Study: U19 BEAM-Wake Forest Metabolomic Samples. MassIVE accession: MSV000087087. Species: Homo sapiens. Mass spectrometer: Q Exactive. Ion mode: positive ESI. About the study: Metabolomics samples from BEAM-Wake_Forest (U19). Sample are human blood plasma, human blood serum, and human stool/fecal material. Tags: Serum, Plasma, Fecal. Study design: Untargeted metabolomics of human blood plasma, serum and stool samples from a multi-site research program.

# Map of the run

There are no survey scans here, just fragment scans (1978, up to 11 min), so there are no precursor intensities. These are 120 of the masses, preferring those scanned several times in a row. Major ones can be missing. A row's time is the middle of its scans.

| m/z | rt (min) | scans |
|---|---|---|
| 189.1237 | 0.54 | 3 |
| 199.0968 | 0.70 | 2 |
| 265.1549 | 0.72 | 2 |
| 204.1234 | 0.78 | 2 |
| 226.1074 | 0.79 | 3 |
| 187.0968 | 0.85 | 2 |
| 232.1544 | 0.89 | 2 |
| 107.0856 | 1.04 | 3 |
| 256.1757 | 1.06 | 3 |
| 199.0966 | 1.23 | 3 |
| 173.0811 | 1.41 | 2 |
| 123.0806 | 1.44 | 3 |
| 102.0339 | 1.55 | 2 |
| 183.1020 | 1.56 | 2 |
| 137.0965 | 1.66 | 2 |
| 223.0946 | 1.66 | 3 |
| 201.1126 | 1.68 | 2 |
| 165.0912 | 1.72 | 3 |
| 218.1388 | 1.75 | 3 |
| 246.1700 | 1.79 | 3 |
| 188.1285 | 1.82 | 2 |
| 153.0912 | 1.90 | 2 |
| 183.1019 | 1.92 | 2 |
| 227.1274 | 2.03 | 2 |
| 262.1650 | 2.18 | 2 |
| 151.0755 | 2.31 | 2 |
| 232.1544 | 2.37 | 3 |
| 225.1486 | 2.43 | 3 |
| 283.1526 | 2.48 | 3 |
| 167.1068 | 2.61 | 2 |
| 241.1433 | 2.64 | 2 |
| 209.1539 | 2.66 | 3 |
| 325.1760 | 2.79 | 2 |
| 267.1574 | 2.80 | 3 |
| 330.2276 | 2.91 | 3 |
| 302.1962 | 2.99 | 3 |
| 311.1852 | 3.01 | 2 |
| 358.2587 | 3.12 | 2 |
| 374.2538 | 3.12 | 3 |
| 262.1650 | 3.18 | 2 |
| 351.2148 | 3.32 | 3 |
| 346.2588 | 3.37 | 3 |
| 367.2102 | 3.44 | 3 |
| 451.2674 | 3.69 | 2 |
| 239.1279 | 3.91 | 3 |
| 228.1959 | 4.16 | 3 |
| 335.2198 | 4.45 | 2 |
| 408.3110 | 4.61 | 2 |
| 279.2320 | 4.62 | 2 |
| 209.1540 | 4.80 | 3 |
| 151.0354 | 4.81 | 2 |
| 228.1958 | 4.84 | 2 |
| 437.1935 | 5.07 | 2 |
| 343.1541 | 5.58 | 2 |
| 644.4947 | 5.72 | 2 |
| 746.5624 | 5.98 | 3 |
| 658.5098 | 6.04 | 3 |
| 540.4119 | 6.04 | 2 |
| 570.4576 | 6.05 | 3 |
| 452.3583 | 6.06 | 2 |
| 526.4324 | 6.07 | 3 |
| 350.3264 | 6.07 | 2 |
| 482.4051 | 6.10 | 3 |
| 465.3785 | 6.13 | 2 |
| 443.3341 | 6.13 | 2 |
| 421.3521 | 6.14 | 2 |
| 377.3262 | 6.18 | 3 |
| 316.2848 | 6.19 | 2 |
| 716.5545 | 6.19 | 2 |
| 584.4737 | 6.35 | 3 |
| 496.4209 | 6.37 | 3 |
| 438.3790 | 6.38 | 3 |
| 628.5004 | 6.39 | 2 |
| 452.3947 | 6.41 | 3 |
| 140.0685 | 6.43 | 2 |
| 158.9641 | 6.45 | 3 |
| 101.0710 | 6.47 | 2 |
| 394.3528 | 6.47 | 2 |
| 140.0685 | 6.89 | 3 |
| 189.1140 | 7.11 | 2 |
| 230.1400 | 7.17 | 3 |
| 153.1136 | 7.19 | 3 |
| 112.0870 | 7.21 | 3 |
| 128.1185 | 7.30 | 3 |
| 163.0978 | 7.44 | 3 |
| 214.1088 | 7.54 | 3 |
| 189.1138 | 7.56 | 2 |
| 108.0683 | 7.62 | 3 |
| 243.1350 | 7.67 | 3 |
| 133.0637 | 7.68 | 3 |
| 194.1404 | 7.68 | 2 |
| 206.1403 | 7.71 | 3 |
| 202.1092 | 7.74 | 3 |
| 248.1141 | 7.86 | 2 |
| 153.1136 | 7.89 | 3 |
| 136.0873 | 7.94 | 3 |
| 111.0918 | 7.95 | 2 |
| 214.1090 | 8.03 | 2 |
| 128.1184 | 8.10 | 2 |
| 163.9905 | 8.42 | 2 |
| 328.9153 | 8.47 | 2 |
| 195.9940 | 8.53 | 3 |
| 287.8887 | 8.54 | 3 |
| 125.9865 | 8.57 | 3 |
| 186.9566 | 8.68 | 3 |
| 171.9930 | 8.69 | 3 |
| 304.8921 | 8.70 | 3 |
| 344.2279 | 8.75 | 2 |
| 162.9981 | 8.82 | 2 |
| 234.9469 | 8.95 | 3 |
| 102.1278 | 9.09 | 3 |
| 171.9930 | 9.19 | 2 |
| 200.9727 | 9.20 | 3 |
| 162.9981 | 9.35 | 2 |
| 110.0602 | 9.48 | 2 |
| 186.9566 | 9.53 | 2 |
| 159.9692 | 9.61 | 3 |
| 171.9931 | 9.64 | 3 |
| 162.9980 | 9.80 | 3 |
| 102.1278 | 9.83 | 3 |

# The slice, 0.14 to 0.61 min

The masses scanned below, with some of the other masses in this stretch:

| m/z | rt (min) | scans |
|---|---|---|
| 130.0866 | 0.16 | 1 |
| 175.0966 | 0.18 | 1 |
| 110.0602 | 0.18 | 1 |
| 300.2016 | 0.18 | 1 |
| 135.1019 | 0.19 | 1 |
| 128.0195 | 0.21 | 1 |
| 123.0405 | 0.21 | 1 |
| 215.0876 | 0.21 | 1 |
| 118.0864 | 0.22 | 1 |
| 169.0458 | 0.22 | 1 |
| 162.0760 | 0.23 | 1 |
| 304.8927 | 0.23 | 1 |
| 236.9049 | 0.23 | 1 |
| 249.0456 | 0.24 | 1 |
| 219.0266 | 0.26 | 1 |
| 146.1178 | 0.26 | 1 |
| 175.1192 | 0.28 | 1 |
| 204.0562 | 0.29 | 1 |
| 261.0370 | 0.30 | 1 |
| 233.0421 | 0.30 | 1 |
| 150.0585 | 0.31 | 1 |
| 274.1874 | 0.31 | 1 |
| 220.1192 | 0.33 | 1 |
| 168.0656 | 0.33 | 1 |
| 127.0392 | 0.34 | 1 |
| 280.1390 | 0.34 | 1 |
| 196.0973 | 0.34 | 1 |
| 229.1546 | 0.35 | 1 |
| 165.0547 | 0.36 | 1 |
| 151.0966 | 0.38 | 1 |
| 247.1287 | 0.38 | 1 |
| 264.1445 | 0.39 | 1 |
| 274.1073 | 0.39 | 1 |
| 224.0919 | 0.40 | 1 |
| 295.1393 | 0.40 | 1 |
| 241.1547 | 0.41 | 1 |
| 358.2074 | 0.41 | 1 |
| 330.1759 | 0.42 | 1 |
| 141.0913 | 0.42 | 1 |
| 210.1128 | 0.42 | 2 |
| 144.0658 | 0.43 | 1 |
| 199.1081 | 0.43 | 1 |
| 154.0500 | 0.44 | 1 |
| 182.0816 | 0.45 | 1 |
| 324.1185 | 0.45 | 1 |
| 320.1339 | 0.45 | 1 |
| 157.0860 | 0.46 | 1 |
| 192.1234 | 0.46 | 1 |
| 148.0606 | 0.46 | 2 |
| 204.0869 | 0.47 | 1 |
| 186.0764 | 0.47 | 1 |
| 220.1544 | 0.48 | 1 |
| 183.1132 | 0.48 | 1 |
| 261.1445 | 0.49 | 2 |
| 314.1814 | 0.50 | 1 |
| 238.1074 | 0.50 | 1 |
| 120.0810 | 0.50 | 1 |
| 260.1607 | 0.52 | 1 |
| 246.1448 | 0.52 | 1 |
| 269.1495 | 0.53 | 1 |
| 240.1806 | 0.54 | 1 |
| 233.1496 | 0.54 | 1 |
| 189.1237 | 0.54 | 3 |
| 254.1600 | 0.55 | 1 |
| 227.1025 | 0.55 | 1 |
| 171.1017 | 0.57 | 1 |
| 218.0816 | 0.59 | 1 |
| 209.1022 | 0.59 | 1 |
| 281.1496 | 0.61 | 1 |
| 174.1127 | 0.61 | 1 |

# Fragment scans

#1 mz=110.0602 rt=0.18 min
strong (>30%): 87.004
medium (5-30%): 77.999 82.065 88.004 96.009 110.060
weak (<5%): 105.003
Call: Ion formula C6H8NO+; adduct and structure open. This scan alone may not settle the call. Much of the strong signal is not assigned to this ion.

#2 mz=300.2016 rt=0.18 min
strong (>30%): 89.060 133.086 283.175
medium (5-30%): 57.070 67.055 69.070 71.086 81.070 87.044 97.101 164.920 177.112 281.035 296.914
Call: Tentatively Hexaethylene glycol, OCCOCCOCCOCCOCCOCCO (C12H26O7, [M+NH4]+). Likely class: Organooxygen compounds.
Peak formulas, by exact mass: 57.070 C4H9+; 67.055 C5H7+; 69.070 C5H9+; 71.086 C5H11+; 81.070 C6H9+; 87.044 C4H7O2+; 89.060 C4H9O2+; 97.101 C7H13+; 133.086 C6H13O3+; 283.175 C12H27O7+ loss of NH3
Candidates for C12H26O7 [M+NH4]+, with the chance of each: Hexaethylene glycol, OCCOCCOCCOCCOCCOCCO, p=65%; not listed, p=35%

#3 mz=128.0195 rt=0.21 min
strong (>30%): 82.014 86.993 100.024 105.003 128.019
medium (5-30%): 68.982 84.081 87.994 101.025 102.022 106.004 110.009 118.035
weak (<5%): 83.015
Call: Reads as magnesium adduct ion (MgC3H6NO3+).

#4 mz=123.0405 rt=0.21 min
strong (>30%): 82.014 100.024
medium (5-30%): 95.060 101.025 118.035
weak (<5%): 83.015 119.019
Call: Reads as magnesium adduct ion (MgC4H7N2O+).

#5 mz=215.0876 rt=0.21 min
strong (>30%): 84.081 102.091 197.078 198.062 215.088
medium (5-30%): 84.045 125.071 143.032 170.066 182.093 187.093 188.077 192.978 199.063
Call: Losses from the precursor: NH3 to 198.062, H2O to 197.078, HCN to 188.077, CO to 187.093.

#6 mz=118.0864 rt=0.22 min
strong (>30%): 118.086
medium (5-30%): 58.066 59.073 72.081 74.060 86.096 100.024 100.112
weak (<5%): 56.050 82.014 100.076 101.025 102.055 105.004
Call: Ion formula C5H12NO2+; adduct and structure open.
Peak formulas, by exact mass: 56.050 C3H6N+ loss of C2H6O2; 58.066 C3H8N+ loss of C2H4O2; 72.081 C4H10N+ loss of CH2O2; 74.060 C3H8NO+ loss of C2H4O; 100.076 C5H10NO+ loss of H2O; 102.055 C4H8NO2+ loss of CH4; 118.086 C5H12NO2+ precursor

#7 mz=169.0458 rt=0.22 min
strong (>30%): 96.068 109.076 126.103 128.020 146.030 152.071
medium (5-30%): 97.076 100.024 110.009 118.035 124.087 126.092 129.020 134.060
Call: Reads as magnesium adduct ion (MgC5H9N2O3+). This scan alone may not settle the call.

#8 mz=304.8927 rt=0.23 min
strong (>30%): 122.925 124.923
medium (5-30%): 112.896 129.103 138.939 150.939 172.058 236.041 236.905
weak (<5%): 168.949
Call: Reads as inorganic or metal-containing ion. This scan alone may not settle the call.

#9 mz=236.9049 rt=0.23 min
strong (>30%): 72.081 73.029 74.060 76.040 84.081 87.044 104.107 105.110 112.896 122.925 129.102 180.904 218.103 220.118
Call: Unassigned.

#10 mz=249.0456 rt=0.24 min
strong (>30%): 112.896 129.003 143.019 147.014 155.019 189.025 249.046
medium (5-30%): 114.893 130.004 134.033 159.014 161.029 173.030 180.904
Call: Losses from the precursor: C2H4O2 to 189.025.

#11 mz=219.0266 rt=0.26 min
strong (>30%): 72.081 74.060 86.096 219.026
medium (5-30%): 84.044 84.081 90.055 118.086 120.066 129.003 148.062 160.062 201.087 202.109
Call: Low-mass fragments fit 90.055 C3H8NO2+, 84.044 C4H6NO+, 74.060 C3H8NO+. Possible markers: 84.044 (glutamate or glutamine fragment).

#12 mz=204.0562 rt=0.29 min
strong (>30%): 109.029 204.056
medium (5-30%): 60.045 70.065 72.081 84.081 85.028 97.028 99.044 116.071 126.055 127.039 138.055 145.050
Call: Low-mass fragments fit 127.039 C6H7O3+, 126.055 C6H8NO2+.

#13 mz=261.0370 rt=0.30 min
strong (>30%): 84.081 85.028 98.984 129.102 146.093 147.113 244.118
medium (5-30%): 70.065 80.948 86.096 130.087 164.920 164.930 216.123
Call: Losses from the precursor: C6H10O5 to 98.984. Low-mass fragments fit 85.028 C4H5O2+, 84.081 C5H10N+, 70.065 C4H8N+. Possible markers: 84.081 (lysine or pipecolate immonium), 70.065 (proline immonium).

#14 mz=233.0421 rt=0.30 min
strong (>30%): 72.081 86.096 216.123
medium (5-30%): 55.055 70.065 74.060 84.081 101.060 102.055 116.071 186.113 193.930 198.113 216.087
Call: Low-mass fragments fit 116.071 C5H10NO2+, 102.055 C4H8NO2+, 84.081 C5H10N+, 74.060 C3H8NO+, 72.081 C4H10N+, 70.065 C4H8N+, 55.055 C4H7+. Possible markers: 84.081 (lysine or pipecolate immonium).

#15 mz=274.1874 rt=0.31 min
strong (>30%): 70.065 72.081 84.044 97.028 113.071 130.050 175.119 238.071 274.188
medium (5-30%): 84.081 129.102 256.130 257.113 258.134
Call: Ion C11H24N5O3+, likely [M+H]+ of C11H23N5O3; structure open.
Peak formulas, by exact mass: 70.065 C4H8N+; 72.081 C4H10N+; 84.044 C4H6NO+; 84.081 C5H10N+; 97.028 C5H5O2+; 113.071 C5H9N2O+; 129.102 C6H13N2O+; 130.050 C5H8NO3+; 175.119 C6H15N4O2+ loss of C5H9NO; 274.188 C11H24N5O3+ precursor

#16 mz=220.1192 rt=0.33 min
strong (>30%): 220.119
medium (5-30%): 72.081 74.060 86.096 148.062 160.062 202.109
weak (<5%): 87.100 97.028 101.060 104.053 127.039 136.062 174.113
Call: Ion formula C10H14N5O+; adduct and structure open.
Peak formulas, by exact mass: 72.081 C4H10N+; 74.060 C3H8NO+; 136.062 C5H6N5+ loss of C5H8O; 148.062 C6H6N5+ loss of C4H8O; 160.062 C7H6N5+ loss of C3H8O; 202.109 C10H12N5+ loss of H2O; 220.119 C10H14N5O+ precursor

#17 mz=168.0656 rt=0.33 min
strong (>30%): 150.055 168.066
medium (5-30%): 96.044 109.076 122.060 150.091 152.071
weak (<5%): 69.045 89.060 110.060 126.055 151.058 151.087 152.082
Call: Ion formula C8H10NO3+; adduct and structure open.
Peak formulas, by exact mass: 96.044 C5H6NO+ loss of C3H4O2; 110.060 C6H8NO+ loss of C2H2O2; 122.060 C7H8NO+ loss of CH2O2; 126.055 C6H8NO2+ loss of C2H2O; 150.055 C8H8NO2+ loss of H2O; 168.066 C8H10NO3+ precursor

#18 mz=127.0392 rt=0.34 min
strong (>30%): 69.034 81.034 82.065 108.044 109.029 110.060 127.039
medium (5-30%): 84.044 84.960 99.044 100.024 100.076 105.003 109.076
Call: Losses from the precursor: H2O to 109.029, CO to 99.044, CH2O2 to 81.034. Low-mass fragments fit 109.029 C6H5O2+, 99.044 C5H7O2+, 81.034 C5H5O+, 69.034 C4H5O+.

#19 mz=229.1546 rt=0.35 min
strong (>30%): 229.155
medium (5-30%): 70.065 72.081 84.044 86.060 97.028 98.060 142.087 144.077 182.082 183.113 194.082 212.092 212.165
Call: Tentative composition C11H21N2O3+.
Peak formulas, by exact mass: 70.065 C4H8N+; 72.081 C4H10N+; 84.044 C4H6NO+; 86.060 C4H8NO+; 97.028 C5H5O2+; 98.060 C5H8NO+; 142.087 C7H12NO2+ loss of C4H9NO; 183.113 C9H15N2O2+ loss of C2H6O; 229.155 C11H21N2O3+ precursor

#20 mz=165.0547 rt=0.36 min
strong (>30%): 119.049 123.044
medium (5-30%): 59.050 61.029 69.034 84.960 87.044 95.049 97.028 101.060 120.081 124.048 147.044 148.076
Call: Precursor ion composition C9H9O3+; no structure assigned.
Peak formulas, by exact mass: 61.029 C2H5O2+; 69.034 C4H5O+ loss of C5H4O2; 95.049 C6H7O+ loss of C3H2O2; 97.028 C5H5O2+ loss of C4H4O; 119.049 C8H7O+ loss of CH2O2; 123.044 C7H7O2+ loss of C2H2O; 147.044 C9H7O2+ loss of H2O

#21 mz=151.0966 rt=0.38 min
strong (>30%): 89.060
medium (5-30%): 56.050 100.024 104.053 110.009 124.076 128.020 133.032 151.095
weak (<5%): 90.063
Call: [M+H]+ of C6H14O4, probably Triethylene glycol, OCCOCCOCCO. Likely class: Organooxygen compounds.
Peak formulas, by exact mass: 89.060 C4H9O2+ (*CCOCCO); 151.095 C6H15O4+ precursor
Candidates for C6H14O4 [M+H]+, with the chance of each: Triethylene glycol, OCCOCCOCCO, p=76%; not listed, p=24%

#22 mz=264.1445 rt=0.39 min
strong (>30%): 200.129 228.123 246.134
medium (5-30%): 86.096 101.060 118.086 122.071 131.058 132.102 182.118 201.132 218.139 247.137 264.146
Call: Ion C11H22NO6+, likely [M+H]+ of C11H21NO6; structure open.
Peak formulas, by exact mass: 86.096 C5H12N+; 101.060 C5H9O2+; 118.086 C5H12NO2+; 132.102 C6H14NO2+; 182.118 C10H16NO2+; 200.129 C10H18NO3+ loss of CH2O2 + H2O; 218.139 C10H20NO4+ loss of CH2O2; 228.123 C11H18NO4+ loss of 2 H2O; 246.134 C11H20NO5+ loss of H2O; 264.146 C11H22NO6+ precursor
Candidates for C11H21NO6 [M+H]+, with the chance of each: CC(C)CC(NCC(=O)C(O)C(O)CO)C(=O)O, p=19%; CC(C)CC(NCC1(O)OCC(O)C1O)C(=O)O (in silico), p=6%; not listed, p=75%

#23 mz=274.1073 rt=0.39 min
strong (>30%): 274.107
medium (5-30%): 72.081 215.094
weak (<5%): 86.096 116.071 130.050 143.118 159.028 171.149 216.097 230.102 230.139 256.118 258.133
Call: Tentative composition C15H16NO4+. The call may need more than this one scan.
Peak formulas, by exact mass: 72.081 C4H10N+; 116.071 C5H10NO2+; 130.050 C5H8NO3+; 215.094 C13H13NO2+•; 274.107 C15H16NO4+ precursor

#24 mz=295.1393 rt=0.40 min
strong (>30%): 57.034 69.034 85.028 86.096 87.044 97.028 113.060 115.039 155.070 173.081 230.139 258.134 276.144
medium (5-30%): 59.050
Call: Low-mass fragments fit 173.081 C8H13O4+, 115.039 C5H7O3+, 113.060 C6H9O2+, 87.044 C4H7O2+, 86.096 C5H12N+, 85.028 C4H5O2+, 69.034 C4H5O+, 59.050 C3H7O+, 57.034 C3H5O+. Possible markers: 86.096 (leucine or isoleucine immonium).

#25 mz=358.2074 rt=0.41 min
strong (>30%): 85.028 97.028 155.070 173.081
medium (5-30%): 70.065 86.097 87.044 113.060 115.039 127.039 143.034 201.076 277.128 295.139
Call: Formula candidates: C14H32NO9+ 0.51. If C14H32NO9+: fragment formulas: 295.139 C12H23O8+, 277.128 C12H21O7+, 173.081 C8H13O4+, 155.070 C8H11O3+, 143.034 C6H7O4+, 127.039 C6H7O3+, 115.039 C5H7O3+, 113.060 C6H9O2+, 97.028 C5H5O2+, 87.044 C4H7O2+, 85.028 C4H5O2+.

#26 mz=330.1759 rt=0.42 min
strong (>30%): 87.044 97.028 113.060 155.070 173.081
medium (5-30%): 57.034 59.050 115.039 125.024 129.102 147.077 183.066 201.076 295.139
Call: Ion C12H28NO9+, likely [M+NH4]+ of C12H24O9; structure open.
Peak formulas, by exact mass: 57.034 C3H5O+; 59.050 C3H7O+; 87.044 C4H7O2+; 97.028 C5H5O2+; 113.060 C6H9O2+; 115.039 C5H7O3+; 125.024 C6H5O3+; 155.070 C8H11O3+; 173.081 C8H13O4+; 183.066 C9H11O4+; 201.076 C9H13O5+; 295.139 C12H23O8+ loss of H2O + NH3

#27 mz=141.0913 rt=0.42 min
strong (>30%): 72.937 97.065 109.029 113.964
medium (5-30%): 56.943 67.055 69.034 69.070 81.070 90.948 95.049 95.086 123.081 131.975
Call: Ion C8H13O2+, likely [M+H]+ of C8H12O2; structure open. Much of the strong signal is not assigned to this ion.

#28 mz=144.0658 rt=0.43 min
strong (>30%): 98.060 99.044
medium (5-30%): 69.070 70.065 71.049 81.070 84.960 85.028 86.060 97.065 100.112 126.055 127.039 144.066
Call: Ion formula C6H10NO3+; adduct and structure open.
Peak formulas, by exact mass: 69.070 C5H9+ loss of CHNO3; 70.065 C4H8N+ loss of C2H2O3; 71.049 C4H7O+ loss of C2H3NO2; 85.028 C4H5O2+ loss of C2H5NO; 86.060 C4H8NO+ loss of C2H2O2; 98.060 C5H8NO+ loss of CH2O2; 99.044 C5H7O2+ loss of CH3NO; 126.055 C6H8NO2+ loss of H2O; 127.039 C6H7O3+ loss of NH3; 144.066 C6H10NO3+ precursor

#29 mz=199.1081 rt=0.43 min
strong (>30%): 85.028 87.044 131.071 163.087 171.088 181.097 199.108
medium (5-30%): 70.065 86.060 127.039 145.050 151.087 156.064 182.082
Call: Losses from the precursor: NH3 to 182.082, H2O to 181.097, 2 H2O to 163.087, C5H7NO3 to 70.065. Low-mass fragments fit 171.088 C6H11N4O2+, 151.087 C8H11N2O+, 131.071 C6H11O3+, 127.039 C6H7O3+, 87.044 C4H7O2+, 86.060 C4H8NO+, 85.028 C4H5O2+, 70.065 C4H8N+. Possible markers: 70.065 (proline immonium).

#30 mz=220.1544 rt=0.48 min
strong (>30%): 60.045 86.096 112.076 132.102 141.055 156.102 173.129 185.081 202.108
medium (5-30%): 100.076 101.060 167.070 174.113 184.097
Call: Ion C10H22NO4+, likely [M+H]+ of C10H21NO4; structure open.
Peak formulas, by exact mass: 60.045 C2H6NO+; 86.096 C5H12N+; 100.076 C5H10NO+; 101.060 C5H9O2+; 112.076 C6H10NO+; 132.102 C6H14NO2+ loss of C4H8O2; 156.102 C8H14NO2+; 174.113 C8H16NO3+ loss of C2H6O

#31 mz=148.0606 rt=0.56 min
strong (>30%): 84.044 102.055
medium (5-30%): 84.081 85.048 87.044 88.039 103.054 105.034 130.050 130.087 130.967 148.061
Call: C5H9NO4, [M+H]+: glutamic acid or an isomer (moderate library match). NC(CCC(=O)O)C(=O)O.
Peak formulas, by exact mass: 84.044 C4H6NO+ loss of CH2O2 + H2O; 102.055 C4H8NO2+ loss of CH2O2; 130.050 C5H8NO3+ loss of H2O; 148.061 C5H10NO4+ precursor

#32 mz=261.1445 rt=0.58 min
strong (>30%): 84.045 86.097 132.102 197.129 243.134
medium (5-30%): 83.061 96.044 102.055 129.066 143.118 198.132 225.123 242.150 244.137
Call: Ion C11H21N2O5+, likely [M+H]+ of C11H20N2O5; structure open. Likely class: Carboxylic acids and derivatives.
Peak formulas, by exact mass: 83.061 C4H7N2+; 84.045 C4H6NO+; 86.097 C5H12N+; 96.044 C5H6NO+; 102.055 C4H8NO2+; 129.066 C5H9N2O2+; 132.102 C6H14NO2+; 143.118 C7H15N2O+; 197.129 C10H17N2O2+ loss of CH2O2 + H2O; 225.123 C11H17N2O3+ loss of 2 H2O; 243.134 C11H19N2O4+ loss of H2O
Candidates for C11H20N2O5 [M+H]+, with the chance of each: glutamylisoleucine, CCC(C)C(NC(=O)C(N)CCC(=O)O)C(=O)O, p=43%; Glu-Leu, CC(C)CC(NC(=O)C(N)CCC(=O)O)C(=O)O, p=3%; gamma-Glu-Ile, CCC(C)C(NC(=O)CCC(N)C(=O)O)C(=O)O, p=3%; not listed, p=51%

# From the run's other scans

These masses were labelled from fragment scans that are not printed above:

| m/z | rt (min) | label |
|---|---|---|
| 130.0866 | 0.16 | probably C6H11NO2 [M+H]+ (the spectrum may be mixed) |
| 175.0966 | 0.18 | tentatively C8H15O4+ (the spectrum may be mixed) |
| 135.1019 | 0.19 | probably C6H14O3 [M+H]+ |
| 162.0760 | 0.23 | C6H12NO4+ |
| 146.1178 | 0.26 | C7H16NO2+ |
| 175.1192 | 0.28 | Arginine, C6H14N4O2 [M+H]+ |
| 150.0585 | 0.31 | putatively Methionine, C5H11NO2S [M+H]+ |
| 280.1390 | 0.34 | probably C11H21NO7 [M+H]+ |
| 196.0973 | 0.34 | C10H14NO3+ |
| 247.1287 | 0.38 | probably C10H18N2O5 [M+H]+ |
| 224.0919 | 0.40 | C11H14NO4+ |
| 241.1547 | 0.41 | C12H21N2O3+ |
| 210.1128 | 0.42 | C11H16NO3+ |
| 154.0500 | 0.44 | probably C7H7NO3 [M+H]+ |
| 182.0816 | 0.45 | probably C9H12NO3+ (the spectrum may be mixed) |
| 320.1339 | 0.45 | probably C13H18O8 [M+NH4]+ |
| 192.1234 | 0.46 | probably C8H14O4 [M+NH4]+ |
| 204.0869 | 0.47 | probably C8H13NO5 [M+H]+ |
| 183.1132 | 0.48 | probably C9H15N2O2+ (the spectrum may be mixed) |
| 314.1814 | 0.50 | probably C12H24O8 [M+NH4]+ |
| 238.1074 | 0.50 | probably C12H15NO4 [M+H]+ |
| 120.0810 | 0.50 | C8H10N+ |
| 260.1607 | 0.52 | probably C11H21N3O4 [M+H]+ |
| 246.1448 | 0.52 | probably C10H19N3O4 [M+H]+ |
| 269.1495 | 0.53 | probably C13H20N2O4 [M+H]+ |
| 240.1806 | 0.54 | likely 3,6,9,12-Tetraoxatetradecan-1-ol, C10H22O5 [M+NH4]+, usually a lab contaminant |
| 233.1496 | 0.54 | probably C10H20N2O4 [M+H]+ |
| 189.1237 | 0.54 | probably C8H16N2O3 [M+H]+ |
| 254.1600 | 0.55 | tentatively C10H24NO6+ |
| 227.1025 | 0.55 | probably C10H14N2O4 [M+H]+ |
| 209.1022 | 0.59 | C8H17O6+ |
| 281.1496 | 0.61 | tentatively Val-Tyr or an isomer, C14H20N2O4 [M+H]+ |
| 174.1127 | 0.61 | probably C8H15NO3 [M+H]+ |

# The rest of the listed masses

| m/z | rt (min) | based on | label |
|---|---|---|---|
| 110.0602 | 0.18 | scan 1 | probably C6H8NO+ (the spectrum may be mixed) |
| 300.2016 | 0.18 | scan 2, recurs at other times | tentatively Hexaethylene glycol, C12H26O7 [M+NH4]+, usually a lab contaminant (perhaps background, or a peak's tail) |
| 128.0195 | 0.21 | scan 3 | probably a magnesium adduct ion |
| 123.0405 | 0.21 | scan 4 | probably a magnesium adduct ion |
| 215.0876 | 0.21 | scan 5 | unknown |
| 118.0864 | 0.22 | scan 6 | C5H12NO2+ |
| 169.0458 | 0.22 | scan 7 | probably a magnesium adduct ion |
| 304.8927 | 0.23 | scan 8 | probably an inorganic or metal-containing ion |
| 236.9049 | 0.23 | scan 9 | unknown |
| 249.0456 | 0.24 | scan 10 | unknown |
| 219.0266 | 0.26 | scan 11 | unknown |
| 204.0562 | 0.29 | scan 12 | unknown |
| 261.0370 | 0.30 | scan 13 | unknown |
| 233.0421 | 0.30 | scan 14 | unknown |
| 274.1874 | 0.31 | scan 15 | probably C11H23N5O3 [M+H]+ |
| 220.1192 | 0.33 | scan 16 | C10H14N5O+ |
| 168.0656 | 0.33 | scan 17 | C8H10NO3+ |
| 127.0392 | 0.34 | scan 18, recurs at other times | unknown (perhaps background, or a peak's tail) |
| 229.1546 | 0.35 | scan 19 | tentatively C11H21N2O3+ |
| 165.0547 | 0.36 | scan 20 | C9H9O3+ |
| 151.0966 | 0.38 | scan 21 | likely Triethylene glycol, C6H14O4 [M+H]+, usually a lab contaminant |
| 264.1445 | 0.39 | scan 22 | probably C11H21NO6 [M+H]+ |
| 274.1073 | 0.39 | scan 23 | tentatively C15H16NO4+ |
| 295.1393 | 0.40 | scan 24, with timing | probably [M+H-H2O]+ of the molecule that gives 330.1759 (C12H24O9) |
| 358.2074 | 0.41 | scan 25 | unknown |
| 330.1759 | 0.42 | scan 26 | probably C12H24O9 [M+NH4]+ |
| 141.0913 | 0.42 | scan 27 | probably C8H12O2 [M+H]+ (the spectrum may be mixed) |
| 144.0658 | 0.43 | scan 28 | C6H10NO3+ |
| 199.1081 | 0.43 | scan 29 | unknown |
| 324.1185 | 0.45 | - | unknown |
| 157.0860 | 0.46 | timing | probably [M+H-H2O]+ of the molecule that gives 192.1234 (C8H14O4) |
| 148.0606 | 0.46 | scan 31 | tentatively glutamic acid or an isomer, C5H9NO4 [M+H]+ |
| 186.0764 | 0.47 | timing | probably [M+H-H2O]+ of the molecule that gives 204.0869 (C8H13NO5) |
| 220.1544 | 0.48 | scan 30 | probably C10H21NO4 [M+H]+ |
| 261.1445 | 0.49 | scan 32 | probably C11H20N2O5 [M+H]+ |
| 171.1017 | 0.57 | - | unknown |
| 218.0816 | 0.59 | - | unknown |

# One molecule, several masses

- At 0.42 min, 2 masses probably come from one molecule, C12H24O9: 330.1759 [M+NH4]+ and 295.1393 [M+H-H2O]+.
- At 0.46 min, 2 masses probably come from one molecule, C8H14O4: 192.1234 [M+NH4]+ and 157.0860 [M+H-H2O]+.
- At 0.47 min, 2 masses probably come from one molecule, C8H13NO5: 204.0869 [M+H]+ and 186.0764 [M+H-H2O]+.